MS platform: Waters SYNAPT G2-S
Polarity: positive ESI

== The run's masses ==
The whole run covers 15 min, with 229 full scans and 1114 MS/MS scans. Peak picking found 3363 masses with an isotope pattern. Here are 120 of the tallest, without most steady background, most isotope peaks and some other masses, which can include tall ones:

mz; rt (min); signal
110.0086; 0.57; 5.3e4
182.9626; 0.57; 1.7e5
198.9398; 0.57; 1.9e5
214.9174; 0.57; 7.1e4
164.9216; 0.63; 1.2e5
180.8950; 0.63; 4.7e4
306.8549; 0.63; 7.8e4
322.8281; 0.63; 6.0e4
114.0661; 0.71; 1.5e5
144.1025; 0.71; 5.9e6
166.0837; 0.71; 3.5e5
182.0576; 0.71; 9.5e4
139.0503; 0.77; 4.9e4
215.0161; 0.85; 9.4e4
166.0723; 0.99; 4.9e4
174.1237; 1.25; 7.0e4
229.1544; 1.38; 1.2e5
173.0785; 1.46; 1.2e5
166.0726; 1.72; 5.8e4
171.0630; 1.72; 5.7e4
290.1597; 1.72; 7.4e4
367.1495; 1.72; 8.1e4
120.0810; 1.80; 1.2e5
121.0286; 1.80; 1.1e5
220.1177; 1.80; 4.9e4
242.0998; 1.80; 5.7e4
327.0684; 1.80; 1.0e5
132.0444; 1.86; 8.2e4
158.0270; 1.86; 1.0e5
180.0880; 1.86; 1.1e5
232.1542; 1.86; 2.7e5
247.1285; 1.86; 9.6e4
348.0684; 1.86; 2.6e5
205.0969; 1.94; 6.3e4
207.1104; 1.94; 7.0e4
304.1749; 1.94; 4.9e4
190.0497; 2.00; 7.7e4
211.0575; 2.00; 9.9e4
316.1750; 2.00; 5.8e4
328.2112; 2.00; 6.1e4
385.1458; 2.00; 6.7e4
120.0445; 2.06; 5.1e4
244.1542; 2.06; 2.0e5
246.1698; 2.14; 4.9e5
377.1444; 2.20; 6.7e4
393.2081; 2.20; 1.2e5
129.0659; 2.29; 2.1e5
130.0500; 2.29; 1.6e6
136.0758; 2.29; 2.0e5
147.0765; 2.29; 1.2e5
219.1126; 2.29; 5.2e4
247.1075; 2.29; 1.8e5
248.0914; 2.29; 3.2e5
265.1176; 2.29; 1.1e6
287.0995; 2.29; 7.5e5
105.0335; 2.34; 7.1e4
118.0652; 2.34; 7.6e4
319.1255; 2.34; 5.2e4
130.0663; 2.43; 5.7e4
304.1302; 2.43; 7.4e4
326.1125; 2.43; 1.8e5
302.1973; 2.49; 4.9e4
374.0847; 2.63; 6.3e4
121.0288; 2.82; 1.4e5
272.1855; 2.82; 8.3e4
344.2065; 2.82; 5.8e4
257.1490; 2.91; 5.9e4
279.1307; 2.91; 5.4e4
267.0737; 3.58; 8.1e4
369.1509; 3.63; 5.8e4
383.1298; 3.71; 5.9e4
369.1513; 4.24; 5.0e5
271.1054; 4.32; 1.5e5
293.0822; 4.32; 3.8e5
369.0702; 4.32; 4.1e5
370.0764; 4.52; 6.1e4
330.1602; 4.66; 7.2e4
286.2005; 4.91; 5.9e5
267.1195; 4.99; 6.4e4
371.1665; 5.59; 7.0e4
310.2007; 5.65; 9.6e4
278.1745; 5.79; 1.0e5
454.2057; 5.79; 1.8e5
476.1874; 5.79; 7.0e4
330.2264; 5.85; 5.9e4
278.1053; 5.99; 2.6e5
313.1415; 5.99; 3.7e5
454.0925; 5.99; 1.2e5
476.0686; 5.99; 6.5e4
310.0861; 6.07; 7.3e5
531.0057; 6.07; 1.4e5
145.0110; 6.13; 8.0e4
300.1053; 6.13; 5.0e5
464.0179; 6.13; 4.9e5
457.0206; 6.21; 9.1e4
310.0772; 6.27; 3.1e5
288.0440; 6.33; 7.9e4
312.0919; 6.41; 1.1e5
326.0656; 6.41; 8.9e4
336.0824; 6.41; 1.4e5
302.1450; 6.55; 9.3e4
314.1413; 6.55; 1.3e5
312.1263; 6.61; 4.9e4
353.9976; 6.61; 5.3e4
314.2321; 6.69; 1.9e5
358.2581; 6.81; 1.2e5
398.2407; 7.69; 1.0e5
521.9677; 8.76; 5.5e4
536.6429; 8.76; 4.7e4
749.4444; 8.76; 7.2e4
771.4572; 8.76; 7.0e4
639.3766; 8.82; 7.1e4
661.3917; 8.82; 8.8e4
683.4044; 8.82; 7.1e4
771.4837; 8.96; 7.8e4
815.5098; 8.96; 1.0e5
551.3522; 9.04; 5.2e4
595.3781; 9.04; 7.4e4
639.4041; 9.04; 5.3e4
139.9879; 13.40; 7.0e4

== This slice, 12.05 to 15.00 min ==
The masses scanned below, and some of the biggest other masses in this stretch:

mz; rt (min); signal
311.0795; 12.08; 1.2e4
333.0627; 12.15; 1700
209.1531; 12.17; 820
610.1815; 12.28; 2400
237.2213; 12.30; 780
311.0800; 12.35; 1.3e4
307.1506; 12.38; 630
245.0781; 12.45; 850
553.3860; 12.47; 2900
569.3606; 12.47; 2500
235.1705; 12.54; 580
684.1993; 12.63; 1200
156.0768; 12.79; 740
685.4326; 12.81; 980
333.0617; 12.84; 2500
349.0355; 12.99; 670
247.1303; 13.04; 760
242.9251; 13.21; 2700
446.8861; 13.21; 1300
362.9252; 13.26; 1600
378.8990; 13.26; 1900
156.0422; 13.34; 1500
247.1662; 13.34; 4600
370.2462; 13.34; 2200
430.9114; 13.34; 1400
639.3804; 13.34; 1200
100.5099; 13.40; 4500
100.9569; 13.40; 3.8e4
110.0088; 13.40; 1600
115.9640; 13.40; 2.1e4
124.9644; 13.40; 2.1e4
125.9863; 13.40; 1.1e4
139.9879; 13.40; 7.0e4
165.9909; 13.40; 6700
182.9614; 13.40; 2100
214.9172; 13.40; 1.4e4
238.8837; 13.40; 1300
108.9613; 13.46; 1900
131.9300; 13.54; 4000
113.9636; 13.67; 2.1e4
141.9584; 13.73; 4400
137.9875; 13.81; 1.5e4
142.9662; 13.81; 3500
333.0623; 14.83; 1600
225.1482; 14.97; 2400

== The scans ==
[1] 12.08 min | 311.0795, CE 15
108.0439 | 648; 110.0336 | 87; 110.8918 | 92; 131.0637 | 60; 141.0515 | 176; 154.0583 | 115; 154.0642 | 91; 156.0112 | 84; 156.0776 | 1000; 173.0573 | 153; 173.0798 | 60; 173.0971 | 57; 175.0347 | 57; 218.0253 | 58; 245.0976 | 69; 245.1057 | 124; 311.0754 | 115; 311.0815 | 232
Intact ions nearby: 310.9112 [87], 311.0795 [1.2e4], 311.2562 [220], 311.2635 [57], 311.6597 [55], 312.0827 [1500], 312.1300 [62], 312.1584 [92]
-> [M+H]+ of C12H14N4O4S; best candidate, uncertain: Sulfadimethoxine, COc1cc(NS(=O)(=O)c2ccc(N)cc2)nc(OC)n1. Confidence 0.58.
Ranked candidates for C12H14N4O4S [M+H]+: 58% Sulfadimethoxine, COc1cc(NS(=O)(=O)c2ccc(N)cc2)nc(OC)n1; 8% sulphamoprine, COc1cc(OC)nc(NS(=O)(=O)c2ccc(N)cc2)n1; 7% Sulfadoxine, COc1ncnc(NS(=O)(=O)c2ccc(N)cc2)c1OC; 27% not listed
Peak formulas, by exact mass: 108.0439: C6H6NO+; 131.0637: C5H11N2S+; 156.0112: C6H6NO2S+; 156.0776: C6H10N3O2+; 173.0573: C6H9N2O4+; 245.1057: C12H13N4O2+ (H2O2S lost); 311.0815: precursor

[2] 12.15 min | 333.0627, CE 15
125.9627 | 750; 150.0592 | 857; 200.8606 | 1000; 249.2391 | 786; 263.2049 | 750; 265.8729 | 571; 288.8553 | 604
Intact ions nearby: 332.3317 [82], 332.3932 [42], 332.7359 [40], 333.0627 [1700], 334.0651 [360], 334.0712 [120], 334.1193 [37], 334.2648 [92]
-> The ion is C12H14N4NaO4S+. Another ion of the same compound would help confirm this. Much of the strong signal is not assigned to this ion.

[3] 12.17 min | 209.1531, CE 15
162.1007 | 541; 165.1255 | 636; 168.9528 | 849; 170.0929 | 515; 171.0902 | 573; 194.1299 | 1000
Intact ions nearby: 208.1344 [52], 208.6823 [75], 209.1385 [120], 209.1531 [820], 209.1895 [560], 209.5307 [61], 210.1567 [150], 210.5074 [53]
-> Tentative composition C13H21O2+. This scan alone may not settle the call. Much of the strong signal is not assigned to this ion. The spectrum may be mixed.

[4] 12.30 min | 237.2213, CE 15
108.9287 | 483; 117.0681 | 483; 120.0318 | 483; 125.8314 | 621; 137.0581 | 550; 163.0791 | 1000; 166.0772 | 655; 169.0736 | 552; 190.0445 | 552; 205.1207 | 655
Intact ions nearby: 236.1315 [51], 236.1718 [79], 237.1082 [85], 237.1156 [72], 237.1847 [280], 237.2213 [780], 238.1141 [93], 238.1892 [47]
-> Tentative composition C16H29O+. This scan alone may not settle the call. Much of the strong signal is not assigned to this ion. The spectrum may be mixed.

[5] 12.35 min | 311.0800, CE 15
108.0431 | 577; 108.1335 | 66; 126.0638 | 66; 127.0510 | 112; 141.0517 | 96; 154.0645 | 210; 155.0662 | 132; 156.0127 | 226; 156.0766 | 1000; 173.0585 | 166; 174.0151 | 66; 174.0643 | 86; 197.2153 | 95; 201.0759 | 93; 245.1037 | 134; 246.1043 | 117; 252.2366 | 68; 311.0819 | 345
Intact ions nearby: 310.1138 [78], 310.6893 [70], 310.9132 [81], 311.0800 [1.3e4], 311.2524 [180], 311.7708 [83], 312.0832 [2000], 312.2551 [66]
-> [M+H]+ of C12H14N4O4S, probably Sulfadimethoxine, COc1cc(NS(=O)(=O)c2ccc(N)cc2)nc(OC)n1. Confidence 0.76. Likely class: Benzene and substituted derivatives.
Ranked candidates for C12H14N4O4S [M+H]+: 76% Sulfadimethoxine, COc1cc(NS(=O)(=O)c2ccc(N)cc2)nc(OC)n1; 13% sulphamoprine, COc1cc(OC)nc(NS(=O)(=O)c2ccc(N)cc2)n1; 6% Sulfadoxine, COc1ncnc(NS(=O)(=O)c2ccc(N)cc2)c1OC; 5% not listed
Peak formulas, by exact mass: 127.0510: C5H7N2O2+; 156.0127: C6H6NO2S+ (piece *S(=O)(=O)c1ccc(N)cc1); 156.0766: C6H10N3O2+ (piece *Nc1cc(OC)nc(OC)n1); 201.0759: C10H9N4O+; 245.1037: C12H13N4O2+ (H2O2S lost); 311.0819: precursor

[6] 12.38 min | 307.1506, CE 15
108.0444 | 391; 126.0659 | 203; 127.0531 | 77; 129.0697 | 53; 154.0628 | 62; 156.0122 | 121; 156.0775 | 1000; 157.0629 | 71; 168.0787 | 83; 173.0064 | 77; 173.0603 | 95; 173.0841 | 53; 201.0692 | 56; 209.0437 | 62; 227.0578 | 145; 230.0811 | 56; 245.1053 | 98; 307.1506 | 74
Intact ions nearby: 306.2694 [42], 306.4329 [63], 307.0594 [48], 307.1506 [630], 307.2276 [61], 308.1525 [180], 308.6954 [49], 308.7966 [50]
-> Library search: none. Formula: undetermined.

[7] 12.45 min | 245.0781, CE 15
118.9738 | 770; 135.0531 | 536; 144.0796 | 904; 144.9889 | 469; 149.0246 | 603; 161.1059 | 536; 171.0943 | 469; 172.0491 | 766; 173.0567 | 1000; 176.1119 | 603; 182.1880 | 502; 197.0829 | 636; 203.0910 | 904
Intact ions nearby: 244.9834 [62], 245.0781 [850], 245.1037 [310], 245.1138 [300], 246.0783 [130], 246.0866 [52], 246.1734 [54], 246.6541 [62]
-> Ion C12H14NaO4+, likely [M+Na]+ of C12H14O4; structure open. Confidence 0.71. The spectrum may be mixed.
Ranked candidates for C12H14O4 [M+Na]+: 39% Diethyl phthalate, CCOC(=O)c1ccccc1C(=O)OCC; 61% not listed
Peak formulas, by exact mass: 118.9738: C4NaO3+; 149.0246: C8H5O3+ (C4H9NaO lost); 173.0567: C9H10NaO2+ (C3H4O2 lost)

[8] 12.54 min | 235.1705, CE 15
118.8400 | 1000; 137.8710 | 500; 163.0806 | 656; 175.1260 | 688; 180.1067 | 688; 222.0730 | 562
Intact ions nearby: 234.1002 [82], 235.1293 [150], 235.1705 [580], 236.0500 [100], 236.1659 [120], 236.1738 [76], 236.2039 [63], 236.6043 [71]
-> Tentative composition C15H23O2+. This scan alone may not settle the call. Much of the strong signal is not assigned to this ion. The spectrum may be mixed.

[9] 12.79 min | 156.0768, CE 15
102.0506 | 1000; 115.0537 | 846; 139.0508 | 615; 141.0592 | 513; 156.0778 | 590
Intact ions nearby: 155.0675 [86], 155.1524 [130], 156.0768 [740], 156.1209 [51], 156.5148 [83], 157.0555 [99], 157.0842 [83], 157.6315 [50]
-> Tentative composition C6H10N3O2+. Much of the strong signal is not assigned to this ion. The spectrum may be mixed.

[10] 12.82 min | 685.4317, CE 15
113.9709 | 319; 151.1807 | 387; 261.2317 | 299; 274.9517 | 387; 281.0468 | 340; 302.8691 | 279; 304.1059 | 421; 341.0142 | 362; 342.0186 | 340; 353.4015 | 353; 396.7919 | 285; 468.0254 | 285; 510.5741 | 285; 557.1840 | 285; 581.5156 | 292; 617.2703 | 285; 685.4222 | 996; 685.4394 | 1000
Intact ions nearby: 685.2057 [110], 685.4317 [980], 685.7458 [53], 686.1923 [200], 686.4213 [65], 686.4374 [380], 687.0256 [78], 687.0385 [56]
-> Tentative composition C42H63NaO4P+. Another ion of the same compound would help confirm this. Much of the strong signal is not assigned to this ion.

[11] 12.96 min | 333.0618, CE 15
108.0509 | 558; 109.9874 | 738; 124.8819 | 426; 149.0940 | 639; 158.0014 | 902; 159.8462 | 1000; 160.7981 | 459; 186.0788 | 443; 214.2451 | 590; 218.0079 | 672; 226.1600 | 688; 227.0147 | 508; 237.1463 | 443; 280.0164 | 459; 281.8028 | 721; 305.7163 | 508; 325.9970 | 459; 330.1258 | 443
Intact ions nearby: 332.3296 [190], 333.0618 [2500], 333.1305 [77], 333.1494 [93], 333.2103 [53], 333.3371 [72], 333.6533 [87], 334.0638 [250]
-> The ion is C12H14N4NaO4S+. Another ion of the same compound would help confirm this. Much of the strong signal is not assigned to this ion.

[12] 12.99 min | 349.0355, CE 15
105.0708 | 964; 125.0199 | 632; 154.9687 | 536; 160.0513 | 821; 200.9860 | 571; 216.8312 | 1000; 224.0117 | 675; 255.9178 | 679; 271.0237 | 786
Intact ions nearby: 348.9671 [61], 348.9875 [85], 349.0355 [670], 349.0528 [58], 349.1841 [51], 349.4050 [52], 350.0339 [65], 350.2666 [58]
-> Tentative composition C12H14KN4O4S+. Another ion of the same compound would help confirm this. Confidence 0.61.
Peak formulas, by exact mass: 105.0708: C8H9+; 154.9687: C3H4KN2OS+; 271.0237: C10H8KN4O3+ (C2H6OS lost)

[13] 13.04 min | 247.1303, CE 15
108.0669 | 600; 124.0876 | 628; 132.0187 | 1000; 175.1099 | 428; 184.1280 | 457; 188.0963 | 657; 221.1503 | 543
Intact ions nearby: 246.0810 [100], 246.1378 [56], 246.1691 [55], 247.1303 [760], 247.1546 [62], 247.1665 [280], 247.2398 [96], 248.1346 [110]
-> Tentative composition C13H20NaO3+. Another ion of the same compound would help confirm this. The spectrum may be mixed.

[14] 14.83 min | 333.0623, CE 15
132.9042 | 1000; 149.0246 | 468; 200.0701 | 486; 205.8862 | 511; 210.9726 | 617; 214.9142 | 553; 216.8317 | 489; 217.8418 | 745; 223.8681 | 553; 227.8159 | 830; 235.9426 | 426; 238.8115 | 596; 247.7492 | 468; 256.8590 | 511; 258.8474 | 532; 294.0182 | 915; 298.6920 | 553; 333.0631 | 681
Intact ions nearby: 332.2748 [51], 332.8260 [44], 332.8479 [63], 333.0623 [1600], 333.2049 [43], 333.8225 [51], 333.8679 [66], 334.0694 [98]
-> Tentative composition C12H14N4NaO4S+. Another ion of the same compound would help confirm this. Much of the strong signal is not assigned to this ion.

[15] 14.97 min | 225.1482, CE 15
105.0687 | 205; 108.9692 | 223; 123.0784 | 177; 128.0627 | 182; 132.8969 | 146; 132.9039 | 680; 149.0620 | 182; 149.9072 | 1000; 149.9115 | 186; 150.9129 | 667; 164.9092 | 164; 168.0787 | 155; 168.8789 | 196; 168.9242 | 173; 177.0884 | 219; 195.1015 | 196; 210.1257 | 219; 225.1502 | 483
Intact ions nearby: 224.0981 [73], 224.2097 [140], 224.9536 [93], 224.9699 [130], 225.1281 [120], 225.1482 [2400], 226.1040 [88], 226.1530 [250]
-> Tentative composition C13H21O3+. The call may need more than this one scan. Much of the strong signal is not assigned to this ion.

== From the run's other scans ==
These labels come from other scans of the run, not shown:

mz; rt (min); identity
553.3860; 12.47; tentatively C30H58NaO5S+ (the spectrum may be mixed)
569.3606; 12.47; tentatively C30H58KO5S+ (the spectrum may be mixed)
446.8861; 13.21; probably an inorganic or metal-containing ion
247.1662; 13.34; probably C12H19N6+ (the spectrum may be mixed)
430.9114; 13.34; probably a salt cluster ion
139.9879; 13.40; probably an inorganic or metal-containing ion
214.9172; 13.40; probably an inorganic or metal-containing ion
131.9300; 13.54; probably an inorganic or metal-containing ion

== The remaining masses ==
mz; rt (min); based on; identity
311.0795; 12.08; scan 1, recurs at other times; tentatively Sulfadimethoxine, C12H14N4O4S [M+H]+, often an added standard (perhaps background, or a peak's tail)
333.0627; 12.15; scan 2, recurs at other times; probably C12H14N4NaO4S+ (the spectrum may be mixed) (perhaps background, or a peak's tail)
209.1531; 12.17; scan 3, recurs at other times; tentatively C13H21O2+ (the spectrum may be mixed) (perhaps background, or a peak's tail)
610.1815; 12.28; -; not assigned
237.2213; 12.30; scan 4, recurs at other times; tentatively C16H29O+ (the spectrum may be mixed) (perhaps background, or a peak's tail)
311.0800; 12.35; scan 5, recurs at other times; likely Sulfadimethoxine, C12H14N4O4S [M+H]+, often an added standard (perhaps background, or a peak's tail)
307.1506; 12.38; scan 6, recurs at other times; not assigned (perhaps background, or a peak's tail)
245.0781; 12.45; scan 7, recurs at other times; probably C12H14O4 [M+Na]+ (the spectrum may be mixed) (perhaps background, or a peak's tail)
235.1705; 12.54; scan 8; tentatively C15H23O2+ (the spectrum may be mixed)
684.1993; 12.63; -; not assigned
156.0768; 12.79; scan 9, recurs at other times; tentatively C6H10N3O2+ (the spectrum may be mixed) (perhaps background, or a peak's tail)
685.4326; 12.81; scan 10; tentatively C42H63NaO4P+ (the spectrum may be mixed)
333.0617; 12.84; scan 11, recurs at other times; probably C12H14N4NaO4S+ (the spectrum may be mixed) (perhaps background, or a peak's tail)
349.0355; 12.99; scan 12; tentatively C12H14KN4O4S+
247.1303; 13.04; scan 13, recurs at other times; tentatively C13H20NaO3+ (the spectrum may be mixed) (perhaps background, or a peak's tail)
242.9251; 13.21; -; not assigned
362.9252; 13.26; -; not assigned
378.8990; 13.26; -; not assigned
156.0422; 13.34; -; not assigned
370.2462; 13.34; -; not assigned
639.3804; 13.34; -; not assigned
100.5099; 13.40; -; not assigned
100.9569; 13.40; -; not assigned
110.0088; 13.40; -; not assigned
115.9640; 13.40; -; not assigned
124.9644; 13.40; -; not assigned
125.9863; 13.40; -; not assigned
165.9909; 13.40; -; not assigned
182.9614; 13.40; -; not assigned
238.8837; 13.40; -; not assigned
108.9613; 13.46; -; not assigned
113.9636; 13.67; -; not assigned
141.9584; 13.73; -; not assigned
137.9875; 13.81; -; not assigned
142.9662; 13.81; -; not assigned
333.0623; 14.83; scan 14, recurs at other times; tentatively C12H14N4NaO4S+ (the spectrum may be mixed) (perhaps background, or a peak's tail)
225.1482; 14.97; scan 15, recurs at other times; tentatively C13H21O3+ (the spectrum may be mixed) (perhaps background, or a peak's tail)